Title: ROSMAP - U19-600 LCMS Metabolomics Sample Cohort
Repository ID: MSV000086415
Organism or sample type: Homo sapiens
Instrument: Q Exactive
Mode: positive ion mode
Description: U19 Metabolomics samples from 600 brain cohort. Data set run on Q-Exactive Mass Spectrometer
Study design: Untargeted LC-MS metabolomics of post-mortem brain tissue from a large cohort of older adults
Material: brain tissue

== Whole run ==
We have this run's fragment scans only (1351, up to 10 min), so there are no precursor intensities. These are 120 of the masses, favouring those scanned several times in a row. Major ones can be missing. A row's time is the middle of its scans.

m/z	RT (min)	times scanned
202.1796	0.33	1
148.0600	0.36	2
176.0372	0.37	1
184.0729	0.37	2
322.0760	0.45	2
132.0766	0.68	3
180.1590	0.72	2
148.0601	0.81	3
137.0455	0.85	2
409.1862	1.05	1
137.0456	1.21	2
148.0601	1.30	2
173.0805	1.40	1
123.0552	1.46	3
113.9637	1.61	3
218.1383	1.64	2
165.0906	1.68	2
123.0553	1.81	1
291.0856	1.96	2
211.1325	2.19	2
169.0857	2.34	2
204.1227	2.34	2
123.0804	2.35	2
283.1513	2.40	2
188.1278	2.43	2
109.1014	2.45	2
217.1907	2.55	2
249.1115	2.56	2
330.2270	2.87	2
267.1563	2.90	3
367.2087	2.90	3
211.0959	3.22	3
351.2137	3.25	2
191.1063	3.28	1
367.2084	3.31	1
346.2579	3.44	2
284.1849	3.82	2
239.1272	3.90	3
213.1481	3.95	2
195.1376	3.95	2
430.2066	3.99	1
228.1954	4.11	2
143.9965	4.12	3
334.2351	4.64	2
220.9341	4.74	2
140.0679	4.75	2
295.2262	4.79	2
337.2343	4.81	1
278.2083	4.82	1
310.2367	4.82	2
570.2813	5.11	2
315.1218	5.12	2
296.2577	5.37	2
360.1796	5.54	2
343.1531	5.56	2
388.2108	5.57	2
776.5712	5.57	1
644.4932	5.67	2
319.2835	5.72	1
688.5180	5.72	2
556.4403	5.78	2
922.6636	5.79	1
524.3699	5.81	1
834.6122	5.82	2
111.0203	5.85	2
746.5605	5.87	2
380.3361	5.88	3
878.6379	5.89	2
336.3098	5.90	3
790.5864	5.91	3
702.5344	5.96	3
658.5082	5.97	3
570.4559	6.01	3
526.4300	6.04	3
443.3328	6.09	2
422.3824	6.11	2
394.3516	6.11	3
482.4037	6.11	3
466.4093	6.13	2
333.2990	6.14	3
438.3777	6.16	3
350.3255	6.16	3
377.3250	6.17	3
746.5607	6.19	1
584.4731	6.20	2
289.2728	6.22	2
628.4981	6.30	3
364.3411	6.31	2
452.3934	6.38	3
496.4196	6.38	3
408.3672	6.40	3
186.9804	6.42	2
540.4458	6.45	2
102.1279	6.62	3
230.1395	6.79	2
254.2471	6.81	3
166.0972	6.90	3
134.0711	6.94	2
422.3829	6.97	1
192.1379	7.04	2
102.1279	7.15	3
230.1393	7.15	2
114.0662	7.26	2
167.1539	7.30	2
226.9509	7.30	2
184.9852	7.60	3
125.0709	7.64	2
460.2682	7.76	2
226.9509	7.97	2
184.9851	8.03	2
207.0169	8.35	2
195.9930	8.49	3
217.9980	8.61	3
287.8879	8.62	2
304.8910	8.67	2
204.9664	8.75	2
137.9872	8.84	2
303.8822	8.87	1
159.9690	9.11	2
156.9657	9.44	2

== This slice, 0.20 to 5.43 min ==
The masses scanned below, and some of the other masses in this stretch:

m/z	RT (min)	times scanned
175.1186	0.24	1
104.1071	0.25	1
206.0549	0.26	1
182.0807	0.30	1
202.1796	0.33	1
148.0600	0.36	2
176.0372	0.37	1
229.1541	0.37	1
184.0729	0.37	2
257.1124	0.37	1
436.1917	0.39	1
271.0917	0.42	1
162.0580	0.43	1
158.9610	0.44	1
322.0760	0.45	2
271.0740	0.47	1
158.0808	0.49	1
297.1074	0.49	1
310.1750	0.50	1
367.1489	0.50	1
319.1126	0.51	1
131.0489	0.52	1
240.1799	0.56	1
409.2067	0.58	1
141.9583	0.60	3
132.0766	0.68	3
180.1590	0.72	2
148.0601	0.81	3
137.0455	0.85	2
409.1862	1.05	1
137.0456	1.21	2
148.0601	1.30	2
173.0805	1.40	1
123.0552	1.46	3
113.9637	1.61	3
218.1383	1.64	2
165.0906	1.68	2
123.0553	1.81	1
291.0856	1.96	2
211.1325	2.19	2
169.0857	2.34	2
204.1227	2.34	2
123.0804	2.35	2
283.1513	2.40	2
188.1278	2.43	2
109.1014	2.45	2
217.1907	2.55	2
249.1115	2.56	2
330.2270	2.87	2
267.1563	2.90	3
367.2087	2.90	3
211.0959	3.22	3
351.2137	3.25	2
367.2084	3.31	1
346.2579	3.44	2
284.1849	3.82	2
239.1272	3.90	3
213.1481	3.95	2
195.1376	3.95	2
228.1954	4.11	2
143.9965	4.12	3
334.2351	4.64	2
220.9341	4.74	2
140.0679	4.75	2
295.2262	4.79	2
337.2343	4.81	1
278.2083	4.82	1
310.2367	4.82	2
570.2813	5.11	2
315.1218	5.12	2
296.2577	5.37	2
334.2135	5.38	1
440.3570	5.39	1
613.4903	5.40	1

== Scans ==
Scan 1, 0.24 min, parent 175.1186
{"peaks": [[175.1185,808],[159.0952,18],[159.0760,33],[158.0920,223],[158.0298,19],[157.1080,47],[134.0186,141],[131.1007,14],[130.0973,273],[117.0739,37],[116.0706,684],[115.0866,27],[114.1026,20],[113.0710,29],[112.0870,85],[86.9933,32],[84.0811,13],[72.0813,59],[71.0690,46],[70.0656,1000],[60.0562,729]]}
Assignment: Tentatively Arginine, NC(N)=NCCCC(N)C(=O)O (C6H14N4O2, [M+H]+). Class: Carboxylic acids and derivatives.
Possible structures for C6H14N4O2 [M+H]+ (probability):
Arginine, NC(N)=NCCCC(N)C(=O)O (0.69)
other (0.31)
Peak formulas, by exact mass:
70.0656 = C4H8N+ (loss of C2H7N3O2)
72.0813 = C4H10N+ (loss of C2H5N3O2)
112.0870 = C5H10N3+ (loss of CH5NO2)
116.0706 = C5H10NO2+ (loss of CH5N3)
130.0973 = C5H12N3O+ (loss of CH3NO)
157.1080 = C6H13N4O+ (loss of H2O)
158.0920 = C6H12N3O2+ (loss of NH3)
175.1185 = C6H15N4O2+ precursor

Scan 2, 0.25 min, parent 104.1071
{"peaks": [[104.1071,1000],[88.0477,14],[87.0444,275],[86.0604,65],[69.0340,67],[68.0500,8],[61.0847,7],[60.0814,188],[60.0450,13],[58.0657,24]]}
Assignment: Composition C5H14NO+; not identified further.

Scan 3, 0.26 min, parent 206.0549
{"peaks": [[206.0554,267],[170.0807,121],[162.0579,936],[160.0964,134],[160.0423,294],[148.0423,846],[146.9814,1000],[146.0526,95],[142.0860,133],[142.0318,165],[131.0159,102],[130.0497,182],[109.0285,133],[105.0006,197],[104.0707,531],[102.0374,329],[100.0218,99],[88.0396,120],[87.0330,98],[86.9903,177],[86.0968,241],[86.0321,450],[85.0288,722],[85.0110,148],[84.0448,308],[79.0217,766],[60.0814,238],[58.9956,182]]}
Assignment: Best ion formula, uncertain: C5H14NNaO4P+. This scan alone may not settle the call. Some main peaks are unassigned, so the spectrum may be mixed.

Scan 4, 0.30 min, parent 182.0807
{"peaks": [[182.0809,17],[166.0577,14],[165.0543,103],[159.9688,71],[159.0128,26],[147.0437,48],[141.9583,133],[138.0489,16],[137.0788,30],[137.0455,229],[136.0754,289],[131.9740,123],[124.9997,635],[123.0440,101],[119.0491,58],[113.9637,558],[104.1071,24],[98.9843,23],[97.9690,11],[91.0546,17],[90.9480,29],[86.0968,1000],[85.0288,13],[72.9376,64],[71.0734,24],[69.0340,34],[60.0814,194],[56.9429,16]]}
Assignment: Composition C9H12NO3+; not identified further.

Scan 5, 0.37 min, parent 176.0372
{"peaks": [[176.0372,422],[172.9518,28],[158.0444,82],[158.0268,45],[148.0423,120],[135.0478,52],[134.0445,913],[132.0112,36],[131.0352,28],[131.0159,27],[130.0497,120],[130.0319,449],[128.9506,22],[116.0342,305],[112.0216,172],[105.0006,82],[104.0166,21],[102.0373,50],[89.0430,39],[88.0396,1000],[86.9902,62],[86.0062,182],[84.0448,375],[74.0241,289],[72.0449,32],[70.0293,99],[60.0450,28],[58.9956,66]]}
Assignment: Best ion formula, uncertain: C6H10NO3S+.
Peak formulas, by exact mass:
58.9956 = C2H3S+ (loss of C4H7NO3)
70.0293 = C3H4NO+ (loss of C3H6O2S)
74.0241 = C2H4NO2+ (loss of C4H6OS)
84.0448 = C4H6NO+ (loss of C2H4O2S)
86.0062 = C3H4NS+ (loss of C3H6O3)
86.9902 = C3H3OS+ (loss of C3H7NO2)
88.0396 = C3H6NO2+ (loss of C3H4OS)
102.0373 = C4H8NS+ (loss of C2H2O3)
105.0006 = C3H5O2S+ (loss of C3H5NO)
112.0216 = C5H6NS+ (loss of CH2O2 + H2O)
116.0342 = C4H6NO3+ (loss of C2H4S)
130.0319 = C5H8NOS+ (loss of CH2O2)
130.0497 = C5H8NO3+ (loss of CH2S)
148.0423 = C5H10NO2S+ (loss of CO)
158.0268 = C6H8NO2S+ (loss of H2O)
176.0372 = C6H10NO3S+ precursor

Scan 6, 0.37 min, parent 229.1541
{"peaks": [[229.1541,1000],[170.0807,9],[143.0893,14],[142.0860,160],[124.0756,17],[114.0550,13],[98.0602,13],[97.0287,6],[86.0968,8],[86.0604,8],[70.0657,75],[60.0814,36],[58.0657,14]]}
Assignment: [M]+ of C11H21N2O3, probably Tmap, CC(C(=O)N1CCCC1C(=O)[O-])[N+](C)(C)C.
Possible structures for C11H20N2O3 [M]+ (probability):
Tmap, CC(C(=O)N1CCCC1C(=O)[O-])[N+](C)(C)C (0.70)
other (0.30)
Peak formulas, by exact mass:
58.0657 = C3H8N+ (loss of C8H13NO3)
60.0814 = C3H10N+ protonated trimethylamine
70.0657 = C4H8N+ pyrrolinium (proline/pyrrolidine immonium)
86.0604 = C4H8NO+ (loss of C7H13NO2)
86.0968 = C5H12N+ (loss of C6H9NO3)
98.0602 = C5H8NO+ (loss of C6H13NO2)
114.0550 = C5H8NO2+ (loss of C6H13NO)
124.0756 = C7H10NO+ (loss of C4H11NO2)
142.0860 = C7H12NO2+ (loss of C4H9NO)
170.0807 = C8H12NO3+ (loss of C3H9N)
229.1541 = C11H21N2O3+ precursor

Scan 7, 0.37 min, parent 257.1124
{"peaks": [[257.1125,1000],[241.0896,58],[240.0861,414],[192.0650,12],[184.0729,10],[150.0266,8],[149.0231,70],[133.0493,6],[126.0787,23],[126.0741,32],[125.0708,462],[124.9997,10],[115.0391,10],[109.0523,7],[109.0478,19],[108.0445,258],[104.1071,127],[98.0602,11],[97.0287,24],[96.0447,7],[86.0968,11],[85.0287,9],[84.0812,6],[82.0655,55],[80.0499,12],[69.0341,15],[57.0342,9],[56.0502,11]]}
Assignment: Tentatively 1-(beta-Ribofuranosyl)-1,4-dihydronicotinamide, NC(=O)C1=CN(C2OC(CO)C(O)C2O)C=CC1 (C11H16N2O5, [M+H]+).
Possible structures for C11H16N2O5 [M+H]+ (probability):
1-(beta-Ribofuranosyl)-1,4-dihydronicotinamide, NC(=O)C1=CN(C2OC(CO)C(O)C2O)C=CC1 (0.53)
O=C(NC1OC(CO)C(O)C1O)C1=CN=CCC1 (0.04)
other (0.43)
Peak formulas, by exact mass:
82.0655 = C5H8N+ (loss of C6H9NO5)
97.0287 = C5H5O2+ (loss of C6H12N2O3)
104.1071 = C5H14NO+ (loss of C6H3NO4)
108.0445 = C6H6NO+ (loss of C5H11NO4)
125.0708 = C6H9N2O+ (loss of C5H8O4)
149.0231 = C8H5O3+
240.0861 = C11H14NO5+ (loss of NH3)
257.1125 = C11H17N2O5+ precursor

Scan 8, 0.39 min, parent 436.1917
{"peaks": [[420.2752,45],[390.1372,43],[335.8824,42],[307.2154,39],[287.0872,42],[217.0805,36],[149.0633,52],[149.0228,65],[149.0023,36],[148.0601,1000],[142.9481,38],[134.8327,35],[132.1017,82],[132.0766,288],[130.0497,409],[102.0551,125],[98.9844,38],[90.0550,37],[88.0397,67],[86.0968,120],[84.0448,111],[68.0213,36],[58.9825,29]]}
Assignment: By mass alone: 132.1017 C6H14NO2+, 130.0497 C5H8NO3+, 102.0551 C4H8NO2+, 88.0397 C3H6NO2+, 86.0968 C5H12N+, 84.0448 C4H6NO+.

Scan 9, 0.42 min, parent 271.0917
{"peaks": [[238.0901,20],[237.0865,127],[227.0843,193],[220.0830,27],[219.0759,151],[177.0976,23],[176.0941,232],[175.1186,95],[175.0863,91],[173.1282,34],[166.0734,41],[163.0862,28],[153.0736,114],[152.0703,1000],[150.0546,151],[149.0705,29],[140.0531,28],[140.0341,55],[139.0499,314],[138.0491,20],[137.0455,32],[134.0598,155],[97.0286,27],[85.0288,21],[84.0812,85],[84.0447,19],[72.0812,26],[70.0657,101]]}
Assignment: Best ion formula, uncertain: C11H15N2O6+.
Peak formulas, by exact mass:
70.0657 = C4H8N+
84.0812 = C5H10N+ (loss of C6H5NO6)
134.0598 = C8H8NO+ (loss of C3H7NO5)
139.0499 = C6H7N2O2+ (loss of C5H8O4)
140.0341 = C6H6NO3+ (loss of C5H9NO3)
150.0546 = C8H8NO2+ (loss of C3H7NO4)
152.0703 = C8H10NO2+ (loss of C3H5NO4)
175.0863 = C10H11N2O+ (loss of CH4O5)
176.0941 = C10H12N2O+•

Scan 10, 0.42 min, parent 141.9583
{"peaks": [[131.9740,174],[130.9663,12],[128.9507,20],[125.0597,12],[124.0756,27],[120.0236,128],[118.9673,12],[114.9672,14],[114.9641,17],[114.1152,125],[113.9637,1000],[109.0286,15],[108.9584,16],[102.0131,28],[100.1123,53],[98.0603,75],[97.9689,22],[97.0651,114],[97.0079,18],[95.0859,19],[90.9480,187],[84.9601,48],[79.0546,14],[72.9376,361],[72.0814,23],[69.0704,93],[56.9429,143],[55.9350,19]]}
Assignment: Likely inorganic or metal-containing ion.

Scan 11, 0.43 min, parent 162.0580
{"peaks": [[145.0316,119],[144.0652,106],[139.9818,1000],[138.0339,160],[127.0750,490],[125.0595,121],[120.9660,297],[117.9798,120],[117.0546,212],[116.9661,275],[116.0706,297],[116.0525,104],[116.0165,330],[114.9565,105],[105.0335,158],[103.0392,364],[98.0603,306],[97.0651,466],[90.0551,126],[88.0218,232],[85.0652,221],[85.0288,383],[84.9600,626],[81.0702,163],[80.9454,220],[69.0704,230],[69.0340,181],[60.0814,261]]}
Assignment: C6H12NO2S+; most likely C6H11NO2S as [M+H]+. No structure assigned.

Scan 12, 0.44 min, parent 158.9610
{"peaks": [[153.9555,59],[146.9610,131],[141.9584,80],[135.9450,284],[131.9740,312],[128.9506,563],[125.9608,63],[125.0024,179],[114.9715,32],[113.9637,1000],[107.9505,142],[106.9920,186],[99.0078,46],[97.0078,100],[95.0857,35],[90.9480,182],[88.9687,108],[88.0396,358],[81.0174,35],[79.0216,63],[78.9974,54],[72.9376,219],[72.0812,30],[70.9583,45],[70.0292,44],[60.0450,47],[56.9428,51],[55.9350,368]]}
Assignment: Likely inorganic or metal-containing ion.

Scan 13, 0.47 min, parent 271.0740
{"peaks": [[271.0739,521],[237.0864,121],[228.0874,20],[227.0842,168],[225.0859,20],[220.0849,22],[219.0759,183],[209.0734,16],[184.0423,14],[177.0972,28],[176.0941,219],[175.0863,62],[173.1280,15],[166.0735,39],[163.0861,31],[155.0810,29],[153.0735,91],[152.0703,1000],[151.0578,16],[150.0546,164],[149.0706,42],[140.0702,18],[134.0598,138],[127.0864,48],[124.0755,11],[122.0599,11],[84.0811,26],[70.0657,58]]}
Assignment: Tentatively Cc1ncc(CO)c(C2NC(C(=O)O)CS2)c1O (C11H14N2O4S, [M+H]+).
Possible structures for C11H14N2O4S [M+H]+ (probability):
Cc1ncc(CO)c(C2NC(C(=O)O)CS2)c1O (0.55)
Cc1ncc(CO)c(C=NC(CS)C(=O)O)c1O (in silico) (0.07)
other (0.38)
Peak formulas, by exact mass:
70.0657 = C4H8N+
127.0864 = C6H11N2O+ (loss of C5H4O3S)
134.0598 = C8H8NO+ (loss of C3H7NO3S)
149.0706 = C8H9N2O+ (loss of C3H6O3S)
150.0546 = C8H8NO2+ (loss of C3H7NO2S)
152.0703 = C8H10NO2+ (loss of C3H5NO2S)
175.0863 = C10H11N2O+ (loss of CH4O3S)
176.0941 = C10H12N2O+•
219.0759 = C11H11N2O3+
227.0842 = C10H15N2O2S+ (loss of CO2)
237.0864 = C11H13N2O4+ (loss of H2S)
271.0739 = C11H15N2O4S+ precursor

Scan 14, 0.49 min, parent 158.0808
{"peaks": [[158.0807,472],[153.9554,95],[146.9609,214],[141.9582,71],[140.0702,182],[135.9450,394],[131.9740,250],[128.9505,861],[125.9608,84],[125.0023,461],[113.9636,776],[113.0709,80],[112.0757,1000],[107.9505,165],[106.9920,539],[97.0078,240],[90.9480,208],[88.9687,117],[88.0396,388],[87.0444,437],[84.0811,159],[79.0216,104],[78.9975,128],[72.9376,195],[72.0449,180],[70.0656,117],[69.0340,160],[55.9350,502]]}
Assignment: C7H12NO3+; most likely C7H11NO3 as [M+H]+. No structure assigned. Some main peaks are unassigned, so the spectrum may be mixed.

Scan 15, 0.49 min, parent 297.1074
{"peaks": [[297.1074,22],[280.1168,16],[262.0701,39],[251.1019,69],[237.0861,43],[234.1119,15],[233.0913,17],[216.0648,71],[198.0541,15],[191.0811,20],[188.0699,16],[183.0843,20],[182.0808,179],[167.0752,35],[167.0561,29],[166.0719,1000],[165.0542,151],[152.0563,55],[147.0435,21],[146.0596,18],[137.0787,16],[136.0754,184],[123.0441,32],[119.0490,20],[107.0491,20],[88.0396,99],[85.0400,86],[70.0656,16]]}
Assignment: [M+H]+ of C13H16N2O6; a weak lead is Aspartyltyrosine, NC(CC(=O)O)C(=O)NC(Cc1ccc(O)cc1)C(=O)O or something close to it.
Peak formulas, by exact mass:
85.0400 = C3H5N2O+
88.0396 = C3H6NO2+
136.0754 = C8H10NO+ (loss of C5H7NO5)
152.0563 = C4H10NO5+ (loss of C9H7NO)
165.0542 = C9H9O3+ (loss of C4H8N2O3)
166.0719 = C5H12NO5+ (loss of C8H5NO)
182.0808 = C9H12NO3+ (loss of C4H5NO3)
216.0648 = C12H10NO3+
237.0861 = C11H13N2O4+ (loss of C2H4O2)
251.1019 = C12H15N2O4+ (loss of CH2O2)
297.1074 = C13H17N2O6+ precursor

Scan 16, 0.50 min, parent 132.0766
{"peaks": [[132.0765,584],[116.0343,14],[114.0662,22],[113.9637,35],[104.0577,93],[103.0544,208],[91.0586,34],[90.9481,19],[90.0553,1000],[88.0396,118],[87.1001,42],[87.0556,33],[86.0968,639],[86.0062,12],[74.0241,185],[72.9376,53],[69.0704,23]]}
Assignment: [M+H]+ of C4H9N3O2, probably Creatine, CN(CC(=O)O)C(=N)N.
Possible structures for C4H9N3O2 [M+H]+ (probability):
Creatine, CN(CC(=O)O)C(=N)N (0.85)
other (0.15)
Peak formulas, by exact mass:
74.0241 = C2H4NO2+ (loss of C2H6N2)
88.0396 = C3H6NO2+ (loss of CH4N2)
90.0553 = C3H8NO2+ (loss of CH2N2)
132.0765 = C4H10N3O2+ precursor

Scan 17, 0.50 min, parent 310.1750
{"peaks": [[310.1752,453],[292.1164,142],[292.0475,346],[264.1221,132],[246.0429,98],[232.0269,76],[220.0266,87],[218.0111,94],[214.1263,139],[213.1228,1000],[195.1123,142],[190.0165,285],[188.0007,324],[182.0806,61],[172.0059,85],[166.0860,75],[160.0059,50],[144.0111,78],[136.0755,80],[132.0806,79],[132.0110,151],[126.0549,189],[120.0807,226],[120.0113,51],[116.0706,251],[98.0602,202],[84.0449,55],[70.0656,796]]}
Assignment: Likely Pro-Pro-Pro, O=C(O)C1CCCN1C(=O)C1CCCN1C(=O)C1CCCN1 or a close isomer (C15H23N3O4, [M+H]+). Class: Polypeptides.
Peak formulas, by exact mass:
70.0656 = C4H8N+
84.0449 = C4H6NO+
98.0602 = C5H8NO+
116.0706 = C5H10NO2+ (loss of C10H14N2O2)
120.0807 = C8H10N+ (loss of C7H14N2O4)
126.0549 = C6H8NO2+ (loss of C9H16N2O2)
132.0806 = C9H10N+ (loss of C6H14N2O4)
136.0755 = C8H10NO+ (loss of C7H14N2O3)
166.0860 = C9H12NO2+ (loss of C6H12N2O2)
182.0806 = C9H12NO3+ (loss of C6H12N2O)
195.1123 = C10H15N2O2+ (loss of C5H9NO2)
213.1228 = C10H17N2O3+ (loss of C5H7NO)
310.1752 = C15H24N3O4+ precursor

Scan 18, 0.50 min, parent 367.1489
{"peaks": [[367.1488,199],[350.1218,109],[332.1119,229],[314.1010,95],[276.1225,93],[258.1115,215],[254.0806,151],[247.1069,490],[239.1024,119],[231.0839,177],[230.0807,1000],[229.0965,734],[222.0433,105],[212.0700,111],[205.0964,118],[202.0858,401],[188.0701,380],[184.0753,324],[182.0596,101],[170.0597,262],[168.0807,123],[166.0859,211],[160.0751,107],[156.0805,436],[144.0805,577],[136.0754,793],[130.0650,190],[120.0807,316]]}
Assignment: Formula candidates: C17H23N2O7+, score 0.94. The first would be C17H22N2O7 as [M+H]+. If C17H23N2O7+: fragments: 332.1119 C17H18NO6+, 276.1225 C15H18NO4+, 258.1115 C15H16NO3+, 254.0806 C15H12NO3+, 247.1069 C13H15N2O3+, 239.1024 C11H15N2O4+, 230.0807 C13H12NO3+, 229.0965 C13H13N2O2+, 205.0964 C11H13N2O2+, 202.0858 C12H12NO2+, 188.0701 C11H10NO2+, 184.0753 C12H10NO+, 182.0596 C12H8NO+, 170.0597 C11H8NO+, 168.0807 C12H10N+, 166.0859 C9H12NO2+, 160.0751 C10H10NO+, 156.0805 C11H10N+, 144.0805 C10H10N+, 136.0754 C8H10NO+, 130.0650 C9H8N+, 120.0807 C8H10N+. Mass differences fit H2O + NH3 to 332.1119, C6H10O5 to 205.0964.

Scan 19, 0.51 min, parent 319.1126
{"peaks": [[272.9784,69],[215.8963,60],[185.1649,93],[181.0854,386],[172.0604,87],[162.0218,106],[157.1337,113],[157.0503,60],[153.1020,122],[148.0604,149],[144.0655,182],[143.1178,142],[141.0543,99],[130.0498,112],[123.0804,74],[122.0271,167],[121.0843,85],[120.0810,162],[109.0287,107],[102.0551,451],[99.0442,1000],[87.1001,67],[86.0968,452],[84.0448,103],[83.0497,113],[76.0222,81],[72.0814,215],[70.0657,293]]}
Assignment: Formula candidates: C12H19N2O8+, score 0.63. The first would be C12H18N2O8 as [M+H]+. If C12H19N2O8+: fragment formulas: 181.0854 C10H13O3+, 172.0604 C7H10NO4+, 157.1337 C8H17N2O+, 157.0503 C7H9O4+, 153.1020 C8H13N2O+, 148.0604 C5H10NO4+, 144.0655 C6H10NO3+, 143.1178 C7H15N2O+, 141.0543 C7H9O3+, 130.0498 C5H8NO3+, 123.0804 C8H11O+, 120.0810 C8H10N+, 109.0287 C6H5O2+, 102.0551 C4H8NO2+, 99.0442 C5H7O2+, 86.0968 C5H12N+, 84.0448 C4H6NO+, 83.0497 C5H7O+, 72.0814 C4H10N+, 70.0657 C4H8N+.

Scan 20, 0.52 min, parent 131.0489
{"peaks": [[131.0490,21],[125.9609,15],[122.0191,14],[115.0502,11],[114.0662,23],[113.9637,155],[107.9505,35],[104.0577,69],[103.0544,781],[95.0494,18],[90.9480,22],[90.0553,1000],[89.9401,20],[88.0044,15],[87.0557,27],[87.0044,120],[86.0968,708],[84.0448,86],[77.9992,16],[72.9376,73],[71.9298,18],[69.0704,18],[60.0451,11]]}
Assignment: Mass differences fit CO to 103.0544. By mass alone: 103.0544 C8H7+.

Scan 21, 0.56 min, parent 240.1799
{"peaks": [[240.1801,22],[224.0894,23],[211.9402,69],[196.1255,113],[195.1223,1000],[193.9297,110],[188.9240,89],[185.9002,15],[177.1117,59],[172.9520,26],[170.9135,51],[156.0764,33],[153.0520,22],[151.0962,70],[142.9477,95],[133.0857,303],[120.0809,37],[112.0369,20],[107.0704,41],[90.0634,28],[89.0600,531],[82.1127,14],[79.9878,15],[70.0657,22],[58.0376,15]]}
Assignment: [M+NH4]+ of C10H22O5, probably 3,6,9,12-Tetraoxatetradecan-1-ol, CCOCCOCCOCCOCCO.
Possible structures for C10H22O5 [M+NH4]+ (probability):
3,6,9,12-Tetraoxatetradecan-1-ol, CCOCCOCCOCCOCCO (0.71)
other (0.29)
Peak formulas, by exact mass:
89.0600 = C4H9O2+
107.0704 = C4H11O3+ from *OCCOCCO
151.0962 = C6H15O4+ from *OCCOCCOCCO
177.1117 = C8H17O4+
195.1223 = C8H19O5+ (loss of C2H7N)
240.1801 = C10H26NO5+ precursor

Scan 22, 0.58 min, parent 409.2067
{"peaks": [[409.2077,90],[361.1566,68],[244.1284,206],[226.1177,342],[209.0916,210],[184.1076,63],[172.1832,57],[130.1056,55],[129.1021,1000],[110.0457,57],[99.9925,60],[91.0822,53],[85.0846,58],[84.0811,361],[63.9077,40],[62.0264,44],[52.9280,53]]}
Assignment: Likely Asp-Lys-Phe, NCCCCC(NC(=O)C(N)CC(=O)O)C(=O)NC(Cc1ccccc1)C(=O)O or a close isomer (C19H28N4O6, [M+H]+).
Peak formulas, by exact mass:
84.0811 = C5H10N+
110.0457 = C2H8NO4+
129.1021 = C6H13N2O+
184.1076 = C8H14N3O2+
209.0916 = C10H13N2O3+
226.1177 = C10H16N3O3+ (loss of C9H13NO3)
244.1284 = C10H18N3O4+ (loss of C9H11NO2)
409.2077 = C19H29N4O6+ precursor

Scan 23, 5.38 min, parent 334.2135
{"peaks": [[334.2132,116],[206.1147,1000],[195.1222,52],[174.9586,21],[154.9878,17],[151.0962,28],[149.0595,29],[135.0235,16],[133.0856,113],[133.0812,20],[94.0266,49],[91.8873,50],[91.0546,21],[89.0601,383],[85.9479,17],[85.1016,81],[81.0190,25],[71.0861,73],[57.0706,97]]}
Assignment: Best ion formula, uncertain: C18H33KNO2+. This ion alone may not settle the call. Some main peaks are unassigned, so the spectrum may be mixed.

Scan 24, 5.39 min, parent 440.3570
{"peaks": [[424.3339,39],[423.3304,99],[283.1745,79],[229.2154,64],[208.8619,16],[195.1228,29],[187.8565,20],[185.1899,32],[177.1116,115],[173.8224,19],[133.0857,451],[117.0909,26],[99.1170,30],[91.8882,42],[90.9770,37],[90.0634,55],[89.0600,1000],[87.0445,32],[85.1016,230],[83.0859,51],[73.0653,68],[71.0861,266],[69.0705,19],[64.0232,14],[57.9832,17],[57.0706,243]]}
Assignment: [M+NH4]+ of C22H46O7; a weak lead is CCCCCCCCCCOCCOCCOCCOCCOCCOCCO or something close to it.
Peak formulas, by exact mass:
57.0706 = C4H9+
71.0861 = C5H11+
73.0653 = C4H9O+
83.0859 = C6H11+
85.1016 = C6H13+
89.0600 = C4H9O2+
133.0857 = C6H13O3+
177.1116 = C8H17O4+
229.2154 = C14H29O2+
283.1745 = C12H27O7+ (loss of C10H23N)

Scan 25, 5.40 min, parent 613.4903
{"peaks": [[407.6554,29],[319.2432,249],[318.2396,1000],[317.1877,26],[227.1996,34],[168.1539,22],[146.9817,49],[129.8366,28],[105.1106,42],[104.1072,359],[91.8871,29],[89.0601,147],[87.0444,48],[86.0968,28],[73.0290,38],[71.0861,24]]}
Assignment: Best ion formula, uncertain: C36H66N2NaO4+.
Peak formulas, by exact mass:
87.0444 = C4H7O2+
104.1072 = C5H14NO+
318.2396 = C18H33NNaO2+

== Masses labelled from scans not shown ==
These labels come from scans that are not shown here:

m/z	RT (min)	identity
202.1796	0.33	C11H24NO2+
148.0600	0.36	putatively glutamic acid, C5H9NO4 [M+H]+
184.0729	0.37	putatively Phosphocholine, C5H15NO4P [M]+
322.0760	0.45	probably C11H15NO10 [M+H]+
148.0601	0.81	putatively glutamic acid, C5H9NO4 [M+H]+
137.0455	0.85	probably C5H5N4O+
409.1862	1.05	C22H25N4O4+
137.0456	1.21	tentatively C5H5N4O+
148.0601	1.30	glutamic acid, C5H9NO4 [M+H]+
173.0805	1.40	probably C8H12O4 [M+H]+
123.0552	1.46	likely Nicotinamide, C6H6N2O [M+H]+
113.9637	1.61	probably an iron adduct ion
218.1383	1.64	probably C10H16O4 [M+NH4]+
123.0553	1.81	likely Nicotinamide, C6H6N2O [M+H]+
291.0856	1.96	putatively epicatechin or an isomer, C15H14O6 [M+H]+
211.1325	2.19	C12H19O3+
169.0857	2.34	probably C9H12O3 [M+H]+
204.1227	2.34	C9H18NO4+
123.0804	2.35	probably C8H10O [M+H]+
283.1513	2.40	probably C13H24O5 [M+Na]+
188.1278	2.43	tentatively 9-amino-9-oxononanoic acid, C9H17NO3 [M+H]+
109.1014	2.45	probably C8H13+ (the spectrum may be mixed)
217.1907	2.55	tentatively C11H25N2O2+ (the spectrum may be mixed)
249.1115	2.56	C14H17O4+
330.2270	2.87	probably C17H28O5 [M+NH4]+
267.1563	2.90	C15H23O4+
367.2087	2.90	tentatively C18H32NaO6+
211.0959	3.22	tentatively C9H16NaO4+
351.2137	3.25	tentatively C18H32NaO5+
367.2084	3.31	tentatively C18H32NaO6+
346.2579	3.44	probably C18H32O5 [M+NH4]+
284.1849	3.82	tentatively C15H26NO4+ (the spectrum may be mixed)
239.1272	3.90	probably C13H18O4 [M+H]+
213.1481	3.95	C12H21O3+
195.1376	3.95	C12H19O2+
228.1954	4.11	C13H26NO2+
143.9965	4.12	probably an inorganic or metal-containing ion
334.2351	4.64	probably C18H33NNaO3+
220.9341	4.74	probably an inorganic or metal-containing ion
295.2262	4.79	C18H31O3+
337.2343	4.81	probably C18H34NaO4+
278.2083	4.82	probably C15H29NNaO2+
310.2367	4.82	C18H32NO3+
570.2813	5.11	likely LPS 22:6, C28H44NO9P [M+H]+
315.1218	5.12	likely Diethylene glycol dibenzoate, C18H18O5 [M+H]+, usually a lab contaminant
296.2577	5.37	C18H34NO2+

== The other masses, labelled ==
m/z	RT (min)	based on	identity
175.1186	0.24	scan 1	tentatively Arginine, C6H14N4O2 [M+H]+
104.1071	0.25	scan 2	probably C5H14NO+
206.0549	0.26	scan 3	tentatively C5H14NNaO4P+ (the spectrum may be mixed)
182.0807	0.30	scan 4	probably C9H12NO3+
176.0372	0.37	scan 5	tentatively C6H10NO3S+
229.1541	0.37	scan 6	likely Tmap, C11H21N2O3 [M]+
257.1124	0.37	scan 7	tentatively 1-(beta-Ribofuranosyl)-1,4-dihydronicotinamide, C11H16N2O5 [M+H]+
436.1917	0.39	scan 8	unknown
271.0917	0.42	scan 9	tentatively C11H15N2O6+
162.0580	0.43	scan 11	probably C6H11NO2S [M+H]+
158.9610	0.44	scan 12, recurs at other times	probably an inorganic or metal-containing ion (perhaps background, or a peak's tail)
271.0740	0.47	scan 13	tentatively Cc1ncc(CO)c(C2NC(C(=O)O)CS2)c1O, C11H14N2O4S [M+H]+
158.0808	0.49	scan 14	probably C7H11NO3 [M+H]+ (the spectrum may be mixed)
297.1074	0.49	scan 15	tentatively Aspartyltyrosine or an isomer, C13H16N2O6 [M+H]+
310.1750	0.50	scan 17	likely Pro-Pro-Pro or an isomer, C15H23N3O4 [M+H]+
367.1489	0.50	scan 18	unknown
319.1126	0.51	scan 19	unknown
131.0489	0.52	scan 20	unknown
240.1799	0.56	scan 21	likely 3,6,9,12-Tetraoxatetradecan-1-ol, C10H22O5 [M+NH4]+, usually a lab contaminant
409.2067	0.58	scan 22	likely Asp-Lys-Phe or an isomer, C19H28N4O6 [M+H]+
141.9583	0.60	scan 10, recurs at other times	probably an inorganic or metal-containing ion (perhaps background, or a peak's tail)
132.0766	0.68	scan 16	likely Creatine, C4H9N3O2 [M+H]+
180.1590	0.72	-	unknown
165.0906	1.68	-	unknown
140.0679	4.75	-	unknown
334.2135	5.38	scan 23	tentatively C18H33KNO2+ (the spectrum may be mixed)
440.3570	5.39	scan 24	tentatively CCCCCCCCCCOCCOCCOCCOCCOCCOCCO or an isomer, C22H46O7 [M+NH4]+, usually a lab contaminant
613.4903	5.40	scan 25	tentatively C36H66N2NaO4+